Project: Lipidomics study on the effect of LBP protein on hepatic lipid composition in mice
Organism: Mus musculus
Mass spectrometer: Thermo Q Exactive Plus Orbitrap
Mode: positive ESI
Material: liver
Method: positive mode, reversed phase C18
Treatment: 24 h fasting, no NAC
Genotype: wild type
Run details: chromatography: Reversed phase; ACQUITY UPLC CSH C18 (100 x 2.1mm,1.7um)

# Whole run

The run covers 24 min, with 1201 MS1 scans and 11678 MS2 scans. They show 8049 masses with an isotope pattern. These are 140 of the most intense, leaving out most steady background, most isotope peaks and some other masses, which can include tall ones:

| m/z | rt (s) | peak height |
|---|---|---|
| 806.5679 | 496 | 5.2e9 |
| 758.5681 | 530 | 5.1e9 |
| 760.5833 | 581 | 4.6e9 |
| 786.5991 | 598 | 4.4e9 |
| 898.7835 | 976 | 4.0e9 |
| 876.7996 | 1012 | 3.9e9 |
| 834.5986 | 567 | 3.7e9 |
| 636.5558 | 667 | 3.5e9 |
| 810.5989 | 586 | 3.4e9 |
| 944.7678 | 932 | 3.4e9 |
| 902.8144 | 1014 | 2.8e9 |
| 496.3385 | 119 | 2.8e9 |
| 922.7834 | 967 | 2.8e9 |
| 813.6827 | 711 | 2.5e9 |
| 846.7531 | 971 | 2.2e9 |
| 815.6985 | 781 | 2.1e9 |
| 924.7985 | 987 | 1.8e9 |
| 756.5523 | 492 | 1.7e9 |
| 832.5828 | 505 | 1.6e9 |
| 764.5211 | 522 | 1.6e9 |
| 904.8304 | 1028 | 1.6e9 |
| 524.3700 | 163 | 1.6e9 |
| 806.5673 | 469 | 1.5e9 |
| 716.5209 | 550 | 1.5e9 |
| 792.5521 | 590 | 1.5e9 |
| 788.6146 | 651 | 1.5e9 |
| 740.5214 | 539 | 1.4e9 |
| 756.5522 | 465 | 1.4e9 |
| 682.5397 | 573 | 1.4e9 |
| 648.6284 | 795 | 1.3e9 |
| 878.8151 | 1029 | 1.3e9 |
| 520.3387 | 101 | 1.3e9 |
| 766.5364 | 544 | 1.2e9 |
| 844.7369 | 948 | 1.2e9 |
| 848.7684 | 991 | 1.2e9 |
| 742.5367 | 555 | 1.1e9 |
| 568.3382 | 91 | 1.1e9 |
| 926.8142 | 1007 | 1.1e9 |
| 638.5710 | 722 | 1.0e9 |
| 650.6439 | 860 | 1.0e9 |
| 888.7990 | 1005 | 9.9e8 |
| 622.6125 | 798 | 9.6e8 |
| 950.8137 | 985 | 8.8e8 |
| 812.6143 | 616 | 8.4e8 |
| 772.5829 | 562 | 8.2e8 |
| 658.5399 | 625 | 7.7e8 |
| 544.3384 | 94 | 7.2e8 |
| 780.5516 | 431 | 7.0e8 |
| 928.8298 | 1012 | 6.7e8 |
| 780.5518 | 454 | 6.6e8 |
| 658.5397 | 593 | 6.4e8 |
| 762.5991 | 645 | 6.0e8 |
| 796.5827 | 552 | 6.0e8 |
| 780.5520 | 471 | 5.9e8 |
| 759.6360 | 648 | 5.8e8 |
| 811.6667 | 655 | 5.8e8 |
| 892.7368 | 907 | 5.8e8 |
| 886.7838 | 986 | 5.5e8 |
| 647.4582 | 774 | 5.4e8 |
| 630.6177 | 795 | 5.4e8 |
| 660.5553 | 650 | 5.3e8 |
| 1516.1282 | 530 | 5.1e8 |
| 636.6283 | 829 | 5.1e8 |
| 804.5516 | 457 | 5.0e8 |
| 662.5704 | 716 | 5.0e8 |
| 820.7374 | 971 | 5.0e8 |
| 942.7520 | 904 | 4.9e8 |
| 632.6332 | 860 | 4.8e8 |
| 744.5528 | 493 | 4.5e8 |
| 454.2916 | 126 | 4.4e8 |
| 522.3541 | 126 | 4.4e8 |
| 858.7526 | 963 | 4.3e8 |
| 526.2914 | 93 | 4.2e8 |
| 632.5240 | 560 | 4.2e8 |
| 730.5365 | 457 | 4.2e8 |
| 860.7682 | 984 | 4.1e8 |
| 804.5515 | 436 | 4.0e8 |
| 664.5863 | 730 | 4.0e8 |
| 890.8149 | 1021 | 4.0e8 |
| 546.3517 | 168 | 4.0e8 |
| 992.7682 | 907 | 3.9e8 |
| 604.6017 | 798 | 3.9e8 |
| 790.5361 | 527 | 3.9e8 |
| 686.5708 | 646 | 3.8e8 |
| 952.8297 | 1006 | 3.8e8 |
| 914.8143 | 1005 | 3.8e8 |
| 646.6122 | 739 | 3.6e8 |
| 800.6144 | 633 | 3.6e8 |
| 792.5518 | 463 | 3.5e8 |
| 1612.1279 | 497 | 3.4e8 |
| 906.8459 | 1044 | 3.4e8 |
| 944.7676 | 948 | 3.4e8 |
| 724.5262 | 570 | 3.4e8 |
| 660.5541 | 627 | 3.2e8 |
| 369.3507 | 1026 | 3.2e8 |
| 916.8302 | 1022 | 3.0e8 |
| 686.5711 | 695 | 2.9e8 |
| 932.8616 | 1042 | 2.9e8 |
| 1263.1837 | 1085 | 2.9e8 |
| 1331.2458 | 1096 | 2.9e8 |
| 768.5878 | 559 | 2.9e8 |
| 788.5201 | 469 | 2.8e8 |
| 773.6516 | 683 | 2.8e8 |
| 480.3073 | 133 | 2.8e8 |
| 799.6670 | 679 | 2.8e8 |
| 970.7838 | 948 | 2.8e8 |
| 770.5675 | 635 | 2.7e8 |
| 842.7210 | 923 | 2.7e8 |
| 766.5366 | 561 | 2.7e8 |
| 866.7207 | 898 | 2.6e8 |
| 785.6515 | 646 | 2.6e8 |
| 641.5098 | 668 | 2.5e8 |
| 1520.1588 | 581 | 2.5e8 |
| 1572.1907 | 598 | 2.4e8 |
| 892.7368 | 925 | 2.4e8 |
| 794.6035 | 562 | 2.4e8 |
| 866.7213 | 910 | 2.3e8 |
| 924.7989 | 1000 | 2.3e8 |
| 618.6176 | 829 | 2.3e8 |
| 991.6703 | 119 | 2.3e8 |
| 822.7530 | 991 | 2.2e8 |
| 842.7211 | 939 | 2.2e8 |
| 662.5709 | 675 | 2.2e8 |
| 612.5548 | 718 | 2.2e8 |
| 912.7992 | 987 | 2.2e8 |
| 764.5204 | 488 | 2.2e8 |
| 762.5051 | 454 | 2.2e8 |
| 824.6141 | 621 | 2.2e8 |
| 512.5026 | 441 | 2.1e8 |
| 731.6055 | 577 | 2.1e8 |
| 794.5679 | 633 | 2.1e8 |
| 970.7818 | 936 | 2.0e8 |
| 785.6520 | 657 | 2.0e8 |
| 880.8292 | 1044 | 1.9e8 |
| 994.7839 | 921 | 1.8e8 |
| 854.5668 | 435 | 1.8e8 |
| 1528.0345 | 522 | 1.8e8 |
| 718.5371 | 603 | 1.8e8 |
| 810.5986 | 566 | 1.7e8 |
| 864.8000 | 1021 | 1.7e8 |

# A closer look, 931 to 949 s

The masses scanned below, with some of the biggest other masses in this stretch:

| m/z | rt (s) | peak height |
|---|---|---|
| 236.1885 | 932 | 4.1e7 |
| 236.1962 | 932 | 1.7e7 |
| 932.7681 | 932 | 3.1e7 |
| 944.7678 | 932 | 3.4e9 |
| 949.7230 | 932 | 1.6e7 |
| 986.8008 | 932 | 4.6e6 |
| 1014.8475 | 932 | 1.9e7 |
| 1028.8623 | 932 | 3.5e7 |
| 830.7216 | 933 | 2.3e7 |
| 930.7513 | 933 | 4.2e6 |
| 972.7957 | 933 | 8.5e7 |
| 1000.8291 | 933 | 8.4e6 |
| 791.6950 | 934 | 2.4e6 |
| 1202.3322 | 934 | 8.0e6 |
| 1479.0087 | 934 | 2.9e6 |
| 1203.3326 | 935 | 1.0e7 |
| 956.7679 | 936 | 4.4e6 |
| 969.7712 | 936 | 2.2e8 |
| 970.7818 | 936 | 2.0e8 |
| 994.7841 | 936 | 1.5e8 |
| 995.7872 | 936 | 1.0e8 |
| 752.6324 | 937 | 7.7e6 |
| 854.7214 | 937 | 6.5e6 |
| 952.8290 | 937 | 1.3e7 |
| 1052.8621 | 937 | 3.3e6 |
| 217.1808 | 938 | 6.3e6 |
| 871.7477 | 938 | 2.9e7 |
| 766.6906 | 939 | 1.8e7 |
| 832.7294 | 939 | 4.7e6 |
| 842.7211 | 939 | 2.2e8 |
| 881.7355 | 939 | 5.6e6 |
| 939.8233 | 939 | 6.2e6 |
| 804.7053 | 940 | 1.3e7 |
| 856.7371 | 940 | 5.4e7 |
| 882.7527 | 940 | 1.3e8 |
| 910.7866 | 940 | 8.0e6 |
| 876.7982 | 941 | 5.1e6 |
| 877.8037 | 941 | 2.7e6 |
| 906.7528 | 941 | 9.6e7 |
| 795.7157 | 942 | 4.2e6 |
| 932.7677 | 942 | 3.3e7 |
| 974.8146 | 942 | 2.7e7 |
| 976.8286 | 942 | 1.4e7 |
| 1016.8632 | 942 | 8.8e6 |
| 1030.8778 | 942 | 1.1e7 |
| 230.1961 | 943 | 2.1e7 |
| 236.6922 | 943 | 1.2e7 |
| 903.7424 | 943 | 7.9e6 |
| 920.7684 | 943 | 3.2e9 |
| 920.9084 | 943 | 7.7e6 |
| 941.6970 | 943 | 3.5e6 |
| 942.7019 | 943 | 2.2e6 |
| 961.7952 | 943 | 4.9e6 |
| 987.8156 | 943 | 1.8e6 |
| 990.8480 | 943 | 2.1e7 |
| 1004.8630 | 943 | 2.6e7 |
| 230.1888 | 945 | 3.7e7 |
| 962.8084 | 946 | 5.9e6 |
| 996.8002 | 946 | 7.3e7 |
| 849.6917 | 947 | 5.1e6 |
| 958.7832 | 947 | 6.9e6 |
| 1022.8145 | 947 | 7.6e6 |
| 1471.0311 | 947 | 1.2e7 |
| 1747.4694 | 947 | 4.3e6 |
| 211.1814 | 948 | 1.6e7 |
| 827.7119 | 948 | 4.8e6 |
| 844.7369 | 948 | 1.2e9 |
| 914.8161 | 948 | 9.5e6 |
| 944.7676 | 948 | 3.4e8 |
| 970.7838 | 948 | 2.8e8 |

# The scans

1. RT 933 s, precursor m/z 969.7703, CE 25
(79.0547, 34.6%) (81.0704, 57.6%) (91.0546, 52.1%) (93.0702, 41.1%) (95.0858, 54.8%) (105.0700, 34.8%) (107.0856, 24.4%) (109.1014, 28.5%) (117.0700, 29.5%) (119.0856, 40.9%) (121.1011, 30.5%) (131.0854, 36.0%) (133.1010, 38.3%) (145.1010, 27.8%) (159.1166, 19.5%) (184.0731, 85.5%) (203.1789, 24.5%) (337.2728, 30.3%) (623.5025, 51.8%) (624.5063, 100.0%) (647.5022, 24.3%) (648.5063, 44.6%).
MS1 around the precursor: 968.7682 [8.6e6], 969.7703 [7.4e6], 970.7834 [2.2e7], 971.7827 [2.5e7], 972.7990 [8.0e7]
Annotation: Low-mass fragments fit 159.1166 C12H15+, 145.1010 C11H13+, 133.1010 C10H13+, 131.0854 C10H11+, 121.1011 C9H13+, 119.0856 C9H11+, 117.0700 C9H9+, 109.1014 C8H13+, 107.0856 C8H11+, 105.0700 C8H9+, 95.0858 C7H11+, 93.0702 C7H9+, 91.0546 C7H7+, 81.0704 C6H9+, 79.0547 C6H7+. Often a marker: 91.0546 (benzyl or tropylium); isomers are possible.

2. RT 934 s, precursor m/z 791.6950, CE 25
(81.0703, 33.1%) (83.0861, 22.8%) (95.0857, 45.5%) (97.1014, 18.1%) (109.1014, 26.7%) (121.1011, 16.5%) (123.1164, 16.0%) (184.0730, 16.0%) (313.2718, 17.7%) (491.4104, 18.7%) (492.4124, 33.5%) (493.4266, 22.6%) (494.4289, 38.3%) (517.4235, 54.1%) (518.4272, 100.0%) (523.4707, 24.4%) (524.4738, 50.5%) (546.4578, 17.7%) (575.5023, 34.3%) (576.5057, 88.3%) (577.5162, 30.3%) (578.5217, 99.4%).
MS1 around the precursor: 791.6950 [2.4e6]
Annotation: Ion formula probably C49H92NO6+. What was isolated is the M+1 isotope of that ion.

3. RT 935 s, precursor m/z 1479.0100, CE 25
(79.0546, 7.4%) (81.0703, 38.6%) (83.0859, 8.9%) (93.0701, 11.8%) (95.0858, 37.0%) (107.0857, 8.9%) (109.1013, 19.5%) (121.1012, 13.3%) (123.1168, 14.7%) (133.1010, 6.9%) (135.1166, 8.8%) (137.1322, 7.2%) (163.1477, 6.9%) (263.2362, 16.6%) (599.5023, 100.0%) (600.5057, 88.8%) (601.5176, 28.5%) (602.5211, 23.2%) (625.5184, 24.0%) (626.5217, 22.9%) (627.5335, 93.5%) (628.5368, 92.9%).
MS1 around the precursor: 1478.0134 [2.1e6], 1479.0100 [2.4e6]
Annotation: Ion formula probably C83H147O17P2+. What was isolated is the M+1 isotope of that ion.

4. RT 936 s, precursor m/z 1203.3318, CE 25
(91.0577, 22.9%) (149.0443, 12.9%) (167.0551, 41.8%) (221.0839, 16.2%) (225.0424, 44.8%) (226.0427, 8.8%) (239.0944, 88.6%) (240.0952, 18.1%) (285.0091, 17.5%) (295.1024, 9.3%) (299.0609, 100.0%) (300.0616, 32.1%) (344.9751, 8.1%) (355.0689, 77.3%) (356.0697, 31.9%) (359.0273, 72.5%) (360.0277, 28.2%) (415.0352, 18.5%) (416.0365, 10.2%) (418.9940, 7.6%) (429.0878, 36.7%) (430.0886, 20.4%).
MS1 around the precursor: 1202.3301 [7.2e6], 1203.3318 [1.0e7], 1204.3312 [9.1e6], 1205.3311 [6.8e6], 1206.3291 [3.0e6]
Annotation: Reads as siloxane background ion.

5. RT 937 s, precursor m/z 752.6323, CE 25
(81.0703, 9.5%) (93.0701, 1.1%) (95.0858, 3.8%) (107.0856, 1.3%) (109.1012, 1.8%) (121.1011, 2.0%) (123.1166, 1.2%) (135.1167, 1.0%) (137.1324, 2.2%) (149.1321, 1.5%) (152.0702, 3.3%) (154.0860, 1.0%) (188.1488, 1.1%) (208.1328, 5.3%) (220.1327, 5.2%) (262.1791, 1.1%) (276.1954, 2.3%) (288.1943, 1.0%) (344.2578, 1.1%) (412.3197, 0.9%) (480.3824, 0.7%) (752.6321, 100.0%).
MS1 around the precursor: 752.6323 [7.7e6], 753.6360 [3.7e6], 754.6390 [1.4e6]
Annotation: Low-mass fragments fit 149.1321 C11H17+, 137.1324 C10H17+, 135.1167 C10H15+, 123.1166 C9H15+, 121.1011 C9H13+, 109.1012 C8H13+, 107.0856 C8H11+, 95.0858 C7H11+, 93.0701 C7H9+, 81.0703 C6H9+.

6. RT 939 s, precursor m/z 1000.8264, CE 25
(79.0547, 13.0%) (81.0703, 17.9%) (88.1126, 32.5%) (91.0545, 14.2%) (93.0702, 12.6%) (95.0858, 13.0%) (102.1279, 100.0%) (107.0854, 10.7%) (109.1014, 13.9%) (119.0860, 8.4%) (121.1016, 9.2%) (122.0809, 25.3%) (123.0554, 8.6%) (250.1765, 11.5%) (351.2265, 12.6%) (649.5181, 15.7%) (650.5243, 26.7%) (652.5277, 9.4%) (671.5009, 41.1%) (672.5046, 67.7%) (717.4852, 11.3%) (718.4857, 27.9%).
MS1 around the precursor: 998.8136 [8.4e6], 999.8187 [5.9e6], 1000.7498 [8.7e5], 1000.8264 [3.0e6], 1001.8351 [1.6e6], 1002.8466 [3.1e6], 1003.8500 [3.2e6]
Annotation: Ion formula probably C63H111NNaO6+. Another ion of the same compound would help confirm this.
Assigned peaks: 671.5009 = C43H68NaO4+ | 652.5277 = C40H71NNaO4+ | 650.5243 = C41H71NaO4+• | 122.0809 = C4H12NO3+ | 121.1016 = C9H13+ | 119.0860 = C9H11+ | 109.1014 = C8H13+ | 107.0854 = C8H11+ | 102.1279 = C6H16N+ | 95.0858 = C7H11+ | 93.0702 = C7H9+ | 91.0545 = C7H7+ | 88.1126 = C5H14N+ | 81.0703 = C6H9+ | 79.0547 = C6H7+

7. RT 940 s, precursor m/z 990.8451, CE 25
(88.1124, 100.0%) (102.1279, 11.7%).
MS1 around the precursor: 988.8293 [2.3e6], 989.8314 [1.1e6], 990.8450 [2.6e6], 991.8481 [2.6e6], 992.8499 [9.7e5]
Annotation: Ion formula probably C64H112NO6+. The call may need more than this one scan.

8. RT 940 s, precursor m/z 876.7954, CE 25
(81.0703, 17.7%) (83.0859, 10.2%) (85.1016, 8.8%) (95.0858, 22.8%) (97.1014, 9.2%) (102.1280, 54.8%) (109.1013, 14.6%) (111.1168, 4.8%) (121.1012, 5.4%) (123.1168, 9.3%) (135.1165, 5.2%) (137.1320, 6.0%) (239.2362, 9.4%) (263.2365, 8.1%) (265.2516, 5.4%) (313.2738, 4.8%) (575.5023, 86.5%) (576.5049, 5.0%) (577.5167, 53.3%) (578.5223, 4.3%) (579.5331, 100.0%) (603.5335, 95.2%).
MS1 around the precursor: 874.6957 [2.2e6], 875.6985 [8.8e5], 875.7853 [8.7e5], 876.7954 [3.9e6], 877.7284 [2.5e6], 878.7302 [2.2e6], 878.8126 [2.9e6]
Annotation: Composition C55H106NO6+; not identified further. Class: Glycerolipids.
Assigned peaks: 603.5335 = C39H71O4+ | 579.5331 = C37H71O4+ | 575.5023 = C37H67O4+ | 313.2738 = C19H37O3+ | 263.2365 = C18H31O+ | 137.1320 = C10H17+ | 135.1165 = C10H15+ | 123.1168 = C9H15+ | 121.1012 = C9H13+ | 111.1168 = C8H15+ | 109.1013 = C8H13+ | 97.1014 = C7H13+ | 95.0858 = C7H11+ | 85.1016 = C6H13+ | 83.0859 = C6H11+ | 81.0703 = C6H9+

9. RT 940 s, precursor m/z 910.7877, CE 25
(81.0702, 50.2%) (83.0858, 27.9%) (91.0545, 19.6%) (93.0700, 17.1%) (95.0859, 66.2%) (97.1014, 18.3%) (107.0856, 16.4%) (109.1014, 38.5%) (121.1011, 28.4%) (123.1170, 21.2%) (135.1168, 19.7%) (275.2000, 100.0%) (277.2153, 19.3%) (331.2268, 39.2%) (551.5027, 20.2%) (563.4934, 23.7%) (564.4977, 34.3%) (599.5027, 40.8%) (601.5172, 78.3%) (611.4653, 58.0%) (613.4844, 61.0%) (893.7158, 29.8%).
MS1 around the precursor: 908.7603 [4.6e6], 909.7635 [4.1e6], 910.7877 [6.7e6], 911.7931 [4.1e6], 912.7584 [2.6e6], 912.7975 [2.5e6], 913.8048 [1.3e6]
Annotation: Low-mass fragments fit 135.1168 C10H15+, 123.1170 C9H15+, 121.1011 C9H13+, 109.1014 C8H13+, 107.0856 C8H11+, 97.1014 C7H13+, 95.0859 C7H11+, 93.0700 C7H9+, 91.0545 C7H7+, 83.0858 C6H11+, 81.0702 C6H9+. Often a marker: 91.0545 (benzyl or tropylium); isomers are possible.

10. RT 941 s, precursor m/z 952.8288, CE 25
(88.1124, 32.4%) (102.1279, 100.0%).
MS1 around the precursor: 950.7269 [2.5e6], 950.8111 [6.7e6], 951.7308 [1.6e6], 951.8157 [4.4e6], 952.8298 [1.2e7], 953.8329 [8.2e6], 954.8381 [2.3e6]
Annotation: Ion formula probably C61H110NO6+.

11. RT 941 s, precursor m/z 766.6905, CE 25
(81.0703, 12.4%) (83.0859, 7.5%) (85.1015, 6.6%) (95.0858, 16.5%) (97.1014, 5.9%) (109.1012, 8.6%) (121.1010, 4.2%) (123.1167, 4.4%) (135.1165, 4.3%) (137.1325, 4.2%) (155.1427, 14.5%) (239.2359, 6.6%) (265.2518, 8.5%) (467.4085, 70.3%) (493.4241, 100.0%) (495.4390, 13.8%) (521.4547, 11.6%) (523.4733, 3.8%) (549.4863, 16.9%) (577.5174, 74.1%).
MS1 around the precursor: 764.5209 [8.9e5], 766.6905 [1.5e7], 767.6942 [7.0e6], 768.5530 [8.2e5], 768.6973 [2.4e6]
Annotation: Level 3: TG 44:1 | C47H88O6 | [M+NH4]+.
Assigned peaks: 577.5174 = C37H69O4+ | 549.4863 = C35H65O4+ | 493.4241 = C31H57O4+ | 467.4085 = C29H55O4+ | 155.1427 = C10H19O+ | 137.1325 = C10H17+ | 135.1165 = C10H15+ | 123.1167 = C9H15+ | 121.1010 = C9H13+ | 109.1012 = C8H13+ | 97.1014 = C7H13+ | 95.0858 = C7H11+ | 85.1015 = C6H13+ | 83.0859 = C6H11+ | 81.0703 = C6H9+

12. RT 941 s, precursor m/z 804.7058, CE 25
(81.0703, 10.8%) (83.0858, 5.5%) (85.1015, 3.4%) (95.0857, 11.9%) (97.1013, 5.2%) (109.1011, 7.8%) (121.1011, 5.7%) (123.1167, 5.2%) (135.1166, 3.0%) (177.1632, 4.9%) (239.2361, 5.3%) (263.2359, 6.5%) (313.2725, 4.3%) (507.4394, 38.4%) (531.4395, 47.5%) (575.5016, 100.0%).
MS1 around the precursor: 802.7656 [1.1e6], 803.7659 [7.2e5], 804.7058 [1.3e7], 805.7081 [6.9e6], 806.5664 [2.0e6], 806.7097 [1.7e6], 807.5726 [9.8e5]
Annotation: Level 3: TG 47:3 | C50H90O6 | [M+NH4]+.
Assigned peaks: 531.4395 = C34H59O4+ | 507.4394 = C32H59O4+ | 177.1632 = C13H21+ | 123.1167 = C9H15+ | 121.1011 = C9H13+ | 109.1011 = C8H13+ | 97.1013 = C7H13+ | 95.0857 = C7H11+ | 83.0858 = C6H11+ | 81.0703 = C6H9+

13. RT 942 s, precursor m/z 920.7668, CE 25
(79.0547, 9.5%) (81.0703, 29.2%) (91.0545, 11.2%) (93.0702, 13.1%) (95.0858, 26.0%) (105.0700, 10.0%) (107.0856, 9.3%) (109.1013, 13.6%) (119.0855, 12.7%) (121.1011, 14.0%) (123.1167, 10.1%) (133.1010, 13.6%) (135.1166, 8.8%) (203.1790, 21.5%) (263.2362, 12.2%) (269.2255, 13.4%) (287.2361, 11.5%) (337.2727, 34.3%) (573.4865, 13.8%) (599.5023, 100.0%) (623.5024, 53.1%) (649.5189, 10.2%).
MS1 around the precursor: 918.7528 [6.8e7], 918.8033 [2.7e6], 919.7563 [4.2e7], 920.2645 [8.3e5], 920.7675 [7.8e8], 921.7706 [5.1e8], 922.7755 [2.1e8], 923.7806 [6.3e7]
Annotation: Level 3: TG 56:8 | C59H98O6 | [M+NH4]+.
Assigned peaks: 649.5189 = C43H69O4+ | 623.5024 = C41H67O4+ | 599.5023 = C39H67O4+ | 573.4865 = C37H65O4+ | 287.2361 = C20H31O+ | 263.2362 = C18H31O+ | 203.1790 = C15H23+ | 135.1166 = C10H15+ | 133.1010 = C10H13+ | 123.1167 = C9H15+ | 121.1011 = C9H13+ | 119.0855 = C9H11+ | 109.1013 = C8H13+ | 107.0856 = C8H11+ | 105.0700 = C8H9+ | 95.0858 = C7H11+ | 93.0702 = C7H9+ | 91.0545 = C7H7+ | 81.0703 = C6H9+ | 79.0547 = C6H7+

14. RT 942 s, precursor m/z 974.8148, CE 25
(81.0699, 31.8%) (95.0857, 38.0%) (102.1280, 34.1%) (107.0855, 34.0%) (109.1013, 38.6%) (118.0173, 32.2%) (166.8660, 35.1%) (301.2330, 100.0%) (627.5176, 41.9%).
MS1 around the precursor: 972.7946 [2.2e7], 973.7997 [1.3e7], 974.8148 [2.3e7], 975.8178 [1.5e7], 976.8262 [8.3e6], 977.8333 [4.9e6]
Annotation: Ion formula probably C63H108NO6+. Class: Glycerolipids.
Assigned peaks: 627.5176 = C44H67O2+ | 109.1013 = C8H13+ | 107.0855 = C8H11+ | 95.0857 = C7H11+ | 81.0699 = C6H9+

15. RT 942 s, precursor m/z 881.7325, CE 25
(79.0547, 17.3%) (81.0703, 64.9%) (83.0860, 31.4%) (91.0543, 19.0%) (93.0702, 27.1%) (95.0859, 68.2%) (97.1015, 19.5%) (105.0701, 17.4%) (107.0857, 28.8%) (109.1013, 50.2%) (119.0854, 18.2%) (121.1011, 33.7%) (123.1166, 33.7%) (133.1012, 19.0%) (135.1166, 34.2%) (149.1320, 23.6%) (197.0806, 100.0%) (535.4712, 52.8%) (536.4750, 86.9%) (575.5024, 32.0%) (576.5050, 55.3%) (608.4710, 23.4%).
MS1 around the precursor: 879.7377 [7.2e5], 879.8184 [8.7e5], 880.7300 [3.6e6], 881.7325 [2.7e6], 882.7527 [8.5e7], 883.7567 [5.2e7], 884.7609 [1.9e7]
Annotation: Ion formula probably C55H97N2O6+. Another ion of the same compound would help confirm this.
Assigned peaks: 608.4710 = C39H62NO4+ | 576.5050 = C39H64N2O+• | 197.0806 = C10H13O4+ | 149.1320 = C11H17+ | 135.1166 = C10H15+ | 133.1012 = C10H13+ | 123.1166 = C9H15+ | 121.1011 = C9H13+ | 119.0854 = C9H11+ | 109.1013 = C8H13+ | 107.0857 = C8H11+ | 105.0701 = C8H9+ | 97.1015 = C7H13+ | 95.0859 = C7H11+ | 93.0702 = C7H9+ | 91.0543 = C7H7+ | 83.0860 = C6H11+ | 81.0703 = C6H9+ | 79.0547 = C6H7+

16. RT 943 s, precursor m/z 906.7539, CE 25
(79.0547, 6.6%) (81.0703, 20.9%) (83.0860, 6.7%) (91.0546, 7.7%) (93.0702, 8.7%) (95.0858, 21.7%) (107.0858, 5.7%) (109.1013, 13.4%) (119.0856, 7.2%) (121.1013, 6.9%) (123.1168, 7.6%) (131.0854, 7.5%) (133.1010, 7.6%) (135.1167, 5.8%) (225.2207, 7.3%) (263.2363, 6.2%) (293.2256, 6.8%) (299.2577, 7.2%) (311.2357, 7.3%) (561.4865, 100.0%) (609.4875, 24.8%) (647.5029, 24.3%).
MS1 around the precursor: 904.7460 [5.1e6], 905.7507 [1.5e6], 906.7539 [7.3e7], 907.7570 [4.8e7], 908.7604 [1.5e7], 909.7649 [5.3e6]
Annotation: Lipid: TG 55:8 (C58H96O6, [M+NH4]+).
Assigned peaks: 647.5029 = C43H67O4+ | 609.4875 = C40H65O4+ | 561.4865 = C36H65O4+ | 299.2577 = C18H35O3+ | 293.2256 = C22H29+ | 263.2363 = C18H31O+ | 225.2207 = C15H29O+ | 135.1167 = C10H15+ | 133.1010 = C10H13+ | 131.0854 = C10H11+ | 123.1168 = C9H15+ | 121.1013 = C9H13+ | 119.0856 = C9H11+ | 109.1013 = C8H13+ | 107.0858 = C8H11+ | 95.0858 = C7H11+ | 93.0702 = C7H9+ | 91.0546 = C7H7+ | 83.0860 = C6H11+ | 81.0703 = C6H9+ | 79.0547 = C6H7+

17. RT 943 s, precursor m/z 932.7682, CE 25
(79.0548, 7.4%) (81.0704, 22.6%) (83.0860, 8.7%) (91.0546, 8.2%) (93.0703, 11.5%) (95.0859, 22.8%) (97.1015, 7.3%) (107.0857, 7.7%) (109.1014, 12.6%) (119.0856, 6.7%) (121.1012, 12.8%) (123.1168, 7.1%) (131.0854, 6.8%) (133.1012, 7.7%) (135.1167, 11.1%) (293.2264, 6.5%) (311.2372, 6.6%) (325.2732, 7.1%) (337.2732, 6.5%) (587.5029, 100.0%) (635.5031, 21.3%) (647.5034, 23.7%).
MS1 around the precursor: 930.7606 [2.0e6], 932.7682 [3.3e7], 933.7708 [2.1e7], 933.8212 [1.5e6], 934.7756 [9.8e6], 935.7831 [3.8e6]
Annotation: [M+NH4]+ of TG 57:9, C60H98O6 (rule-based lipid annotation).
Assigned peaks: 647.5034 = C43H67O4+ | 635.5031 = C42H67O4+ | 587.5029 = C38H67O4+ | 337.2732 = C21H37O3+ | 325.2732 = C20H37O3+ | 311.2372 = C22H31O+ | 293.2264 = C22H29+ | 135.1167 = C10H15+ | 133.1012 = C10H13+ | 131.0854 = C10H11+ | 123.1168 = C9H15+ | 121.1012 = C9H13+ | 119.0856 = C9H11+ | 109.1014 = C8H13+ | 107.0857 = C8H11+ | 97.1015 = C7H13+ | 95.0859 = C7H11+ | 93.0703 = C7H9+ | 91.0546 = C7H7+ | 83.0860 = C6H11+ | 81.0704 = C6H9+ | 79.0548 = C6H7+

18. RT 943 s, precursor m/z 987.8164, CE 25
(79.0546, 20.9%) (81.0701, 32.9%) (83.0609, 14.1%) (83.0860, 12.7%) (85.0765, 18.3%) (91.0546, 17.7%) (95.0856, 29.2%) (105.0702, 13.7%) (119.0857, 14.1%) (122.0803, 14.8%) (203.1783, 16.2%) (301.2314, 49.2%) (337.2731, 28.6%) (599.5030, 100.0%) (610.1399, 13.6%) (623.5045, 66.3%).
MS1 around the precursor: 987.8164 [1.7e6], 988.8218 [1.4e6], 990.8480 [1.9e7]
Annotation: Low-mass fragments fit 119.0857 C9H11+, 105.0702 C8H9+, 95.0856 C7H11+, 91.0546 C7H7+, 85.0765 C4H9N2+, 83.0860 C6H11+, 83.0609 C4H7N2+, 81.0701 C6H9+, 79.0546 C6H7+. Often a marker: 91.0546 (benzyl or tropylium); isomers are possible.

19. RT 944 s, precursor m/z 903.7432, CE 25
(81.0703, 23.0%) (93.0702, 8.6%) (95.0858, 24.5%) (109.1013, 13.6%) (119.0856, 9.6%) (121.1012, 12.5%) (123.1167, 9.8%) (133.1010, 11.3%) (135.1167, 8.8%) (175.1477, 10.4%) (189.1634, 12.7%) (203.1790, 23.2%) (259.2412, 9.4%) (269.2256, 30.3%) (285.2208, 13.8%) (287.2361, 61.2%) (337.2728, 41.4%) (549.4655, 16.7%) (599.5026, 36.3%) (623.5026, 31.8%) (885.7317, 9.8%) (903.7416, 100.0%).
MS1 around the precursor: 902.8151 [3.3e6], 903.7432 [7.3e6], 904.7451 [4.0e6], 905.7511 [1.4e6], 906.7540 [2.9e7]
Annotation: Comes out with scan 13, and together they fit one molecule, C59H98O6, as [M+NH4]+ there and [M+H]+ here. So this ion is probably C59H99O6+.
Assigned peaks: 903.7416 = precursor | 885.7317 = C59H97O5+ (H2O lost) | 623.5026 = C41H67O4+ | 599.5026 = C39H67O4+ | 549.4655 = C38H61O2+ | 337.2728 = C21H37O3+ | 287.2361 = C20H31O+ | 285.2208 = C20H29O+ | 269.2256 = C20H29+ | 203.1790 = C15H23+ | 189.1634 = C14H21+ | 175.1477 = C13H19+ | 135.1167 = C10H15+ | 133.1010 = C10H13+ | 123.1167 = C9H15+ | 121.1012 = C9H13+ | 119.0856 = C9H11+ | 109.1013 = C8H13+ | 95.0858 = C7H11+ | 93.0702 = C7H9+ | 81.0703 = C6H9+

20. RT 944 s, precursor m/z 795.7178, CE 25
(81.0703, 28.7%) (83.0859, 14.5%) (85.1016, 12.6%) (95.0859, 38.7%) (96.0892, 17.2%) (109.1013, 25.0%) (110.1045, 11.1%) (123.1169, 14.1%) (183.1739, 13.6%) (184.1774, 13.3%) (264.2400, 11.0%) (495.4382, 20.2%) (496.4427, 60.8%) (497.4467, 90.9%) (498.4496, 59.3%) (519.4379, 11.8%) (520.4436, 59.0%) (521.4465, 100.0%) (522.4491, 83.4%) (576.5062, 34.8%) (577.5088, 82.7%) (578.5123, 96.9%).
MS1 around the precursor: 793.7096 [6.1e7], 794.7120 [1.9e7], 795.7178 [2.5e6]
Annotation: Ion formula probably C48H95N2O6+. Another ion of the same compound would help confirm this.
Assigned peaks: 577.5088 = C36H67NO4+• | 521.4465 = C32H59NO4+• | 519.4379 = C28H59N2O6+ | 183.1739 = C12H23O+ | 123.1169 = C9H15+ | 109.1013 = C8H13+ | 95.0859 = C7H11+ | 85.1016 = C6H13+ | 83.0859 = C6H11+ | 81.0703 = C6H9+

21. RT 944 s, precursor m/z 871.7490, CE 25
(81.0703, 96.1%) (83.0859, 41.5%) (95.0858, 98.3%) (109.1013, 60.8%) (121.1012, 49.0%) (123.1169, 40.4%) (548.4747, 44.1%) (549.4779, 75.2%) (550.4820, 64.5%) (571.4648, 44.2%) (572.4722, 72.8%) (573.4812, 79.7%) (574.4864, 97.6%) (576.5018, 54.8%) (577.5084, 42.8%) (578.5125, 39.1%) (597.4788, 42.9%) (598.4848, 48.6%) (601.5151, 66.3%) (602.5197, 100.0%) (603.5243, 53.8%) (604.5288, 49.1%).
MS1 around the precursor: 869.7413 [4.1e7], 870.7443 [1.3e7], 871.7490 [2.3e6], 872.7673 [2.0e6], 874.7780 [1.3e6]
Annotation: Composition C54H99N2O6+; not identified further. Another ion of the same compound would help confirm this.
Assigned peaks: 604.5288 = C38H70NO4+ | 603.5243 = C38H69NO4+• | 601.5151 = C34H69N2O6+ | 598.4848 = C38H64NO4+ | 597.4788 = C38H63NO4+• | 577.5084 = C36H67NO4+• | 576.5018 = C36H66NO4+ | 574.4864 = C36H64NO4+ | 550.4820 = C34H64NO4+ | 549.4779 = C34H63NO4+• | 123.1169 = C9H15+ | 121.1012 = C9H13+ | 109.1013 = C8H13+ | 95.0858 = C7H11+ | 83.0859 = C6H11+ | 81.0703 = C6H9+

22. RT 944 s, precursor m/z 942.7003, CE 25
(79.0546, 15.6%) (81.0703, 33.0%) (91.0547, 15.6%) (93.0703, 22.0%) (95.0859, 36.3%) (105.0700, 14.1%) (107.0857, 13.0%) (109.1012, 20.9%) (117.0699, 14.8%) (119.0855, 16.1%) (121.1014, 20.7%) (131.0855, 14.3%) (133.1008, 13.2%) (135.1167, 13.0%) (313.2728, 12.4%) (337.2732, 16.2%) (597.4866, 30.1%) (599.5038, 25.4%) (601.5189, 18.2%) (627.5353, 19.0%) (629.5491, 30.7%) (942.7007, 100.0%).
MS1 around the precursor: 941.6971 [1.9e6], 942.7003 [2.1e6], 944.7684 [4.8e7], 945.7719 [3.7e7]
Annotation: Low-mass fragments fit 135.1167 C10H15+, 133.1008 C10H13+, 131.0855 C10H11+, 121.1014 C9H13+, 119.0855 C9H11+, 117.0699 C9H9+, 109.1012 C8H13+, 107.0857 C8H11+, 105.0700 C8H9+, 95.0859 C7H11+, 93.0703 C7H9+, 91.0547 C7H7+, 81.0703 C6H9+, 79.0546 C6H7+. Often a marker: 91.0547 (benzyl or tropylium); isomers are possible.

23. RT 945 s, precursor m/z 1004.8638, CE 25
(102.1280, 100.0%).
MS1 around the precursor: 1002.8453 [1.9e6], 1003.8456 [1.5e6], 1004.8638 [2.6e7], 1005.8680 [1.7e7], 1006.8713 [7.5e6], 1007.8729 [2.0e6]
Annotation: Ion formula probably C65H114NO6+. Class: Glycerolipids.

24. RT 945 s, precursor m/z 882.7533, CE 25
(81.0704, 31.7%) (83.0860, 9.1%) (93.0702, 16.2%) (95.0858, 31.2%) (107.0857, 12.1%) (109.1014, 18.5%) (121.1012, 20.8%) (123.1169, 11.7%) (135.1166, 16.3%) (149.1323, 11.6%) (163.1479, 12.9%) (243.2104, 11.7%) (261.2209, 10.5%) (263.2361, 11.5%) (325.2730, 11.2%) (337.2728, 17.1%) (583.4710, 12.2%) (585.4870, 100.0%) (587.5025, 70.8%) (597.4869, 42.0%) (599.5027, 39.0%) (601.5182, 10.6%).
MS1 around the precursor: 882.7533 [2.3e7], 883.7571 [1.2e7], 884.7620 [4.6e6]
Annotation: Lipid: TG 53:6 (C56H96O6, [M+NH4]+).
Assigned peaks: 601.5182 = C39H69O4+ | 599.5027 = C39H67O4+ | 597.4869 = C39H65O4+ | 587.5025 = C38H67O4+ | 585.4870 = C38H65O4+ | 583.4710 = C38H63O4+ | 337.2728 = C21H37O3+ | 325.2730 = C20H37O3+ | 261.2209 = C18H29O+ | 243.2104 = C18H27+ | 163.1479 = C12H19+ | 149.1323 = C11H17+ | 135.1166 = C10H15+ | 123.1169 = C9H15+ | 121.1012 = C9H13+ | 109.1014 = C8H13+ | 107.0857 = C8H11+ | 95.0858 = C7H11+ | 93.0702 = C7H9+ | 83.0860 = C6H11+ | 81.0704 = C6H9+

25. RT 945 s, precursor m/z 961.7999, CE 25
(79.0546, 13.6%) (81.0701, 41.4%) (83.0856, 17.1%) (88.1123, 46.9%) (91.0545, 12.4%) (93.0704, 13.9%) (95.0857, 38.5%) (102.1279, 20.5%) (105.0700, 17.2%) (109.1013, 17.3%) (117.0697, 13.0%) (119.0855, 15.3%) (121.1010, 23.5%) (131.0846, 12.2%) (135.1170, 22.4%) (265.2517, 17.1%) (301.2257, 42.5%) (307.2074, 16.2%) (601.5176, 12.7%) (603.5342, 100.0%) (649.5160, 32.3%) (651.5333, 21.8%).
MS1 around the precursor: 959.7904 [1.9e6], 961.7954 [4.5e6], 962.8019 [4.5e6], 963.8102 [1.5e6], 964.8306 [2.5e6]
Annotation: Ion formula probably C61H105N2O6+. Another ion of the same compound would help confirm this.
Assigned peaks: 649.5160 = C38H69N2O6+ | 307.2074 = C22H27O+ | 135.1170 = C10H15+ | 121.1010 = C9H13+ | 119.0855 = C9H11+ | 117.0697 = C9H9+ | 109.1013 = C8H13+ | 105.0700 = C8H9+ | 102.1279 = C6H16N+ | 95.0857 = C7H11+ | 93.0704 = C7H9+ | 91.0545 = C7H7+ | 88.1123 = C5H14N+ | 83.0856 = C6H11+ | 81.0701 = C6H9+ | 79.0546 = C6H7+

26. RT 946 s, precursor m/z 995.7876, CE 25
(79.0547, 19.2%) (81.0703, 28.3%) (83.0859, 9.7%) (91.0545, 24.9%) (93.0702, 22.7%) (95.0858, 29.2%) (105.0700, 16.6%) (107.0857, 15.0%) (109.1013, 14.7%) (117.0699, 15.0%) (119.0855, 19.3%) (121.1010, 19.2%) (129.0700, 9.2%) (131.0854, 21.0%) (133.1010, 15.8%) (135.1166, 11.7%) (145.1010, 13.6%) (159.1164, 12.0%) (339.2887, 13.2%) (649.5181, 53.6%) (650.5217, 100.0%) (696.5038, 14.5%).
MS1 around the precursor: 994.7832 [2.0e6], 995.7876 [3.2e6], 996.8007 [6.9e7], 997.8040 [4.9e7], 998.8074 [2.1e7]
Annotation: Composition C65H104NO6+; not identified further. Class: Glycerolipids. What was isolated is the M+1 isotope of that ion.

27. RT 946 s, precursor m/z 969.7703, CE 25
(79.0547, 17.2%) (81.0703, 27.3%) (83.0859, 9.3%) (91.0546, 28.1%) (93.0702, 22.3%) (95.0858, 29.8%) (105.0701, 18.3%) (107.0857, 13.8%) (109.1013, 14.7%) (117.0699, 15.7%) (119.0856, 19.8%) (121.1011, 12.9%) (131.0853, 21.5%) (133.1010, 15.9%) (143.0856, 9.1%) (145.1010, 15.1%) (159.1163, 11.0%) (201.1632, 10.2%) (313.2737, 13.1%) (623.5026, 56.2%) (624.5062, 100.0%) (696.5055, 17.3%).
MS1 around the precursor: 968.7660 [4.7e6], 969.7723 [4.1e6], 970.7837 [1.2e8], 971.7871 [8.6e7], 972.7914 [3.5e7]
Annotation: Composition C63H102NO6+; not identified further. What was isolated is the M+1 isotope of that ion.

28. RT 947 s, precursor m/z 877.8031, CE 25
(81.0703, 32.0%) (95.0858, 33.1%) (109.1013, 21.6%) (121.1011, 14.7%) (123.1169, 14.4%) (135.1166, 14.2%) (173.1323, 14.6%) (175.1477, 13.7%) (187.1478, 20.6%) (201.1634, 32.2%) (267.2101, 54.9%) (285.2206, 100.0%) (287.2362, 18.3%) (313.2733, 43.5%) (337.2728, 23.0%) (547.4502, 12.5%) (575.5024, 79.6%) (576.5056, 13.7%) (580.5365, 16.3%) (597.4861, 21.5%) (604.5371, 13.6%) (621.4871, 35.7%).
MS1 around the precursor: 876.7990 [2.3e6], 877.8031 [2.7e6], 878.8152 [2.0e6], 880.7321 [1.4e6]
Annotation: Ion formula probably C55H106NO6+.

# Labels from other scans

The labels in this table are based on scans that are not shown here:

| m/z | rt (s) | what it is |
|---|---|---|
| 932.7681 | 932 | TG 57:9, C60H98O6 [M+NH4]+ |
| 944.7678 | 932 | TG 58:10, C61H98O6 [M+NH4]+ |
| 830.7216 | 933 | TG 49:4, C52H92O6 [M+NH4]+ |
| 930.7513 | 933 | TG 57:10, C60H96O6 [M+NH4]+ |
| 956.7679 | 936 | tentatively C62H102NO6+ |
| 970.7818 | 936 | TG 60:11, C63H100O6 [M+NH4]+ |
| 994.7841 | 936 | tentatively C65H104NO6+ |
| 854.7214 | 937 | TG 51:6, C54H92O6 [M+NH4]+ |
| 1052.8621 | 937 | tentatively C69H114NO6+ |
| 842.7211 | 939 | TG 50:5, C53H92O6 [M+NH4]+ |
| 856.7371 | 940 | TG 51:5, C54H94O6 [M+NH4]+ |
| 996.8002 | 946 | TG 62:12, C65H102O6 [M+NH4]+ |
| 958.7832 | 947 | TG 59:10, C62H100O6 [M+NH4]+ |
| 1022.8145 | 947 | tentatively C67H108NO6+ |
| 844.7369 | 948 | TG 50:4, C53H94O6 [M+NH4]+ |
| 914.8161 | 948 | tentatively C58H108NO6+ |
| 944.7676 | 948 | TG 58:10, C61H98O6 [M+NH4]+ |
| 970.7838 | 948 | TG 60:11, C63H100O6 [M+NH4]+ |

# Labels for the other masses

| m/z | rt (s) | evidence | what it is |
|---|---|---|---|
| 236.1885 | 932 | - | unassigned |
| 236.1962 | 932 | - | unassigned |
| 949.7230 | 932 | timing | probably [M+Na]+ of the molecule that gives 944.7678 (TG 58:10) |
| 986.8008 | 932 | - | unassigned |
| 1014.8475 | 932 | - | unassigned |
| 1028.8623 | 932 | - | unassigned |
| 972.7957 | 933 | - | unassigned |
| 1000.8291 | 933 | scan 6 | tentatively C63H111NNaO6+ |
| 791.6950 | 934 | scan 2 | perhaps an isotope peak of C49H92NO6+ |
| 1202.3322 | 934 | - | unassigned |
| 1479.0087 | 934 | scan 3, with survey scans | probably an isotope peak of 1478.0087 |
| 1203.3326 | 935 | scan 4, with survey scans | probably an isotope peak of 1202.3322 |
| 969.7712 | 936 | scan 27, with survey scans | probably an isotope peak of 968.7678 |
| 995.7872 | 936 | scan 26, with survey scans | probably an isotope peak of 994.7841 |
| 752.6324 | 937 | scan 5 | unassigned |
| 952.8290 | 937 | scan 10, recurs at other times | tentatively C61H110NO6+ (perhaps background, or a peak's tail) |
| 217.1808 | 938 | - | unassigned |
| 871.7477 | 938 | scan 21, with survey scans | probably an isotope peak of 868.7366, and not the ion that its scan alone suggests |
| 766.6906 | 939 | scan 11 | TG 44:1, C47H88O6 [M+NH4]+ |
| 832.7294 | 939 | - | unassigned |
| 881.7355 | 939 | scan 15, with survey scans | probably an isotope peak of 880.7347, and not the ion that its scan alone suggests |
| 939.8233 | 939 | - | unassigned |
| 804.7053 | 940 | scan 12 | TG 47:3, C50H90O6 [M+NH4]+ |
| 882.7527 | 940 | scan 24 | TG 53:6, C56H96O6 [M+NH4]+ |
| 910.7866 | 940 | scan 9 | unassigned |
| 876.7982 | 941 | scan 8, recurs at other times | C55H106NO6+ (perhaps background, or a peak's tail) |
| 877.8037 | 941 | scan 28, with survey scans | probably an isotope peak of 876.7982 |
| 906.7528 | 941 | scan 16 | TG 55:8, C58H96O6 [M+NH4]+ |
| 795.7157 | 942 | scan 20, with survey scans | probably an isotope peak of 792.7061, and not the ion that its scan alone suggests |
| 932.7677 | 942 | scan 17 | TG 57:9, C60H98O6 [M+NH4]+ |
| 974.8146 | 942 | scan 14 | tentatively C63H108NO6+ |
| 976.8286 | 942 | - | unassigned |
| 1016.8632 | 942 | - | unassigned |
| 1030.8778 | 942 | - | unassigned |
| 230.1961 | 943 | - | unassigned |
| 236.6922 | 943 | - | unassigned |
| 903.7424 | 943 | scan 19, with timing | probably [M+H]+ of the molecule that gives 920.7684 (TG 56:8) |
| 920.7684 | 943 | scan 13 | TG 56:8, C59H98O6 [M+NH4]+ |
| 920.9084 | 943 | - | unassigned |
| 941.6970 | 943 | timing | probably [M+K]+ of the molecule that gives 920.7684 (TG 56:8) |
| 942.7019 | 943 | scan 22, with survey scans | probably an isotope peak of 941.6970 |
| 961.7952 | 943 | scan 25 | tentatively C61H105N2O6+ |
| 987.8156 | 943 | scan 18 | unassigned |
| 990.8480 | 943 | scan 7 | tentatively C64H112NO6+ |
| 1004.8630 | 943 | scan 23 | tentatively C65H114NO6+ |
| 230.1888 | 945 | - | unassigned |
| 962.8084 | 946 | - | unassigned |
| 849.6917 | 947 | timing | probably [M+Na]+ of the molecule that gives 844.7369 (TG 50:4) |
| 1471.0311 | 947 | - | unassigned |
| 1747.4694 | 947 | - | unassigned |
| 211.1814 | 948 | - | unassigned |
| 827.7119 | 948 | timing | probably [M+H]+ of the molecule that gives 844.7369 (TG 50:4) |

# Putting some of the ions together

- At 932 s, 2 masses probably come from one molecule, TG 58:10 (C61H98O6): 944.7678 [M+NH4]+ and 949.7230 [M+Na]+.
- At 943 s, 3 masses probably come from one molecule, TG 56:8 (C59H98O6): 920.7684 [M+NH4]+, 903.7424 [M+H]+ and 941.6970 [M+K]+.
- At 948 s, 3 masses probably come from one molecule, TG 50:4 (C53H94O6): 844.7369 [M+NH4]+, 827.7119 [M+H]+ and 849.6917 [M+Na]+.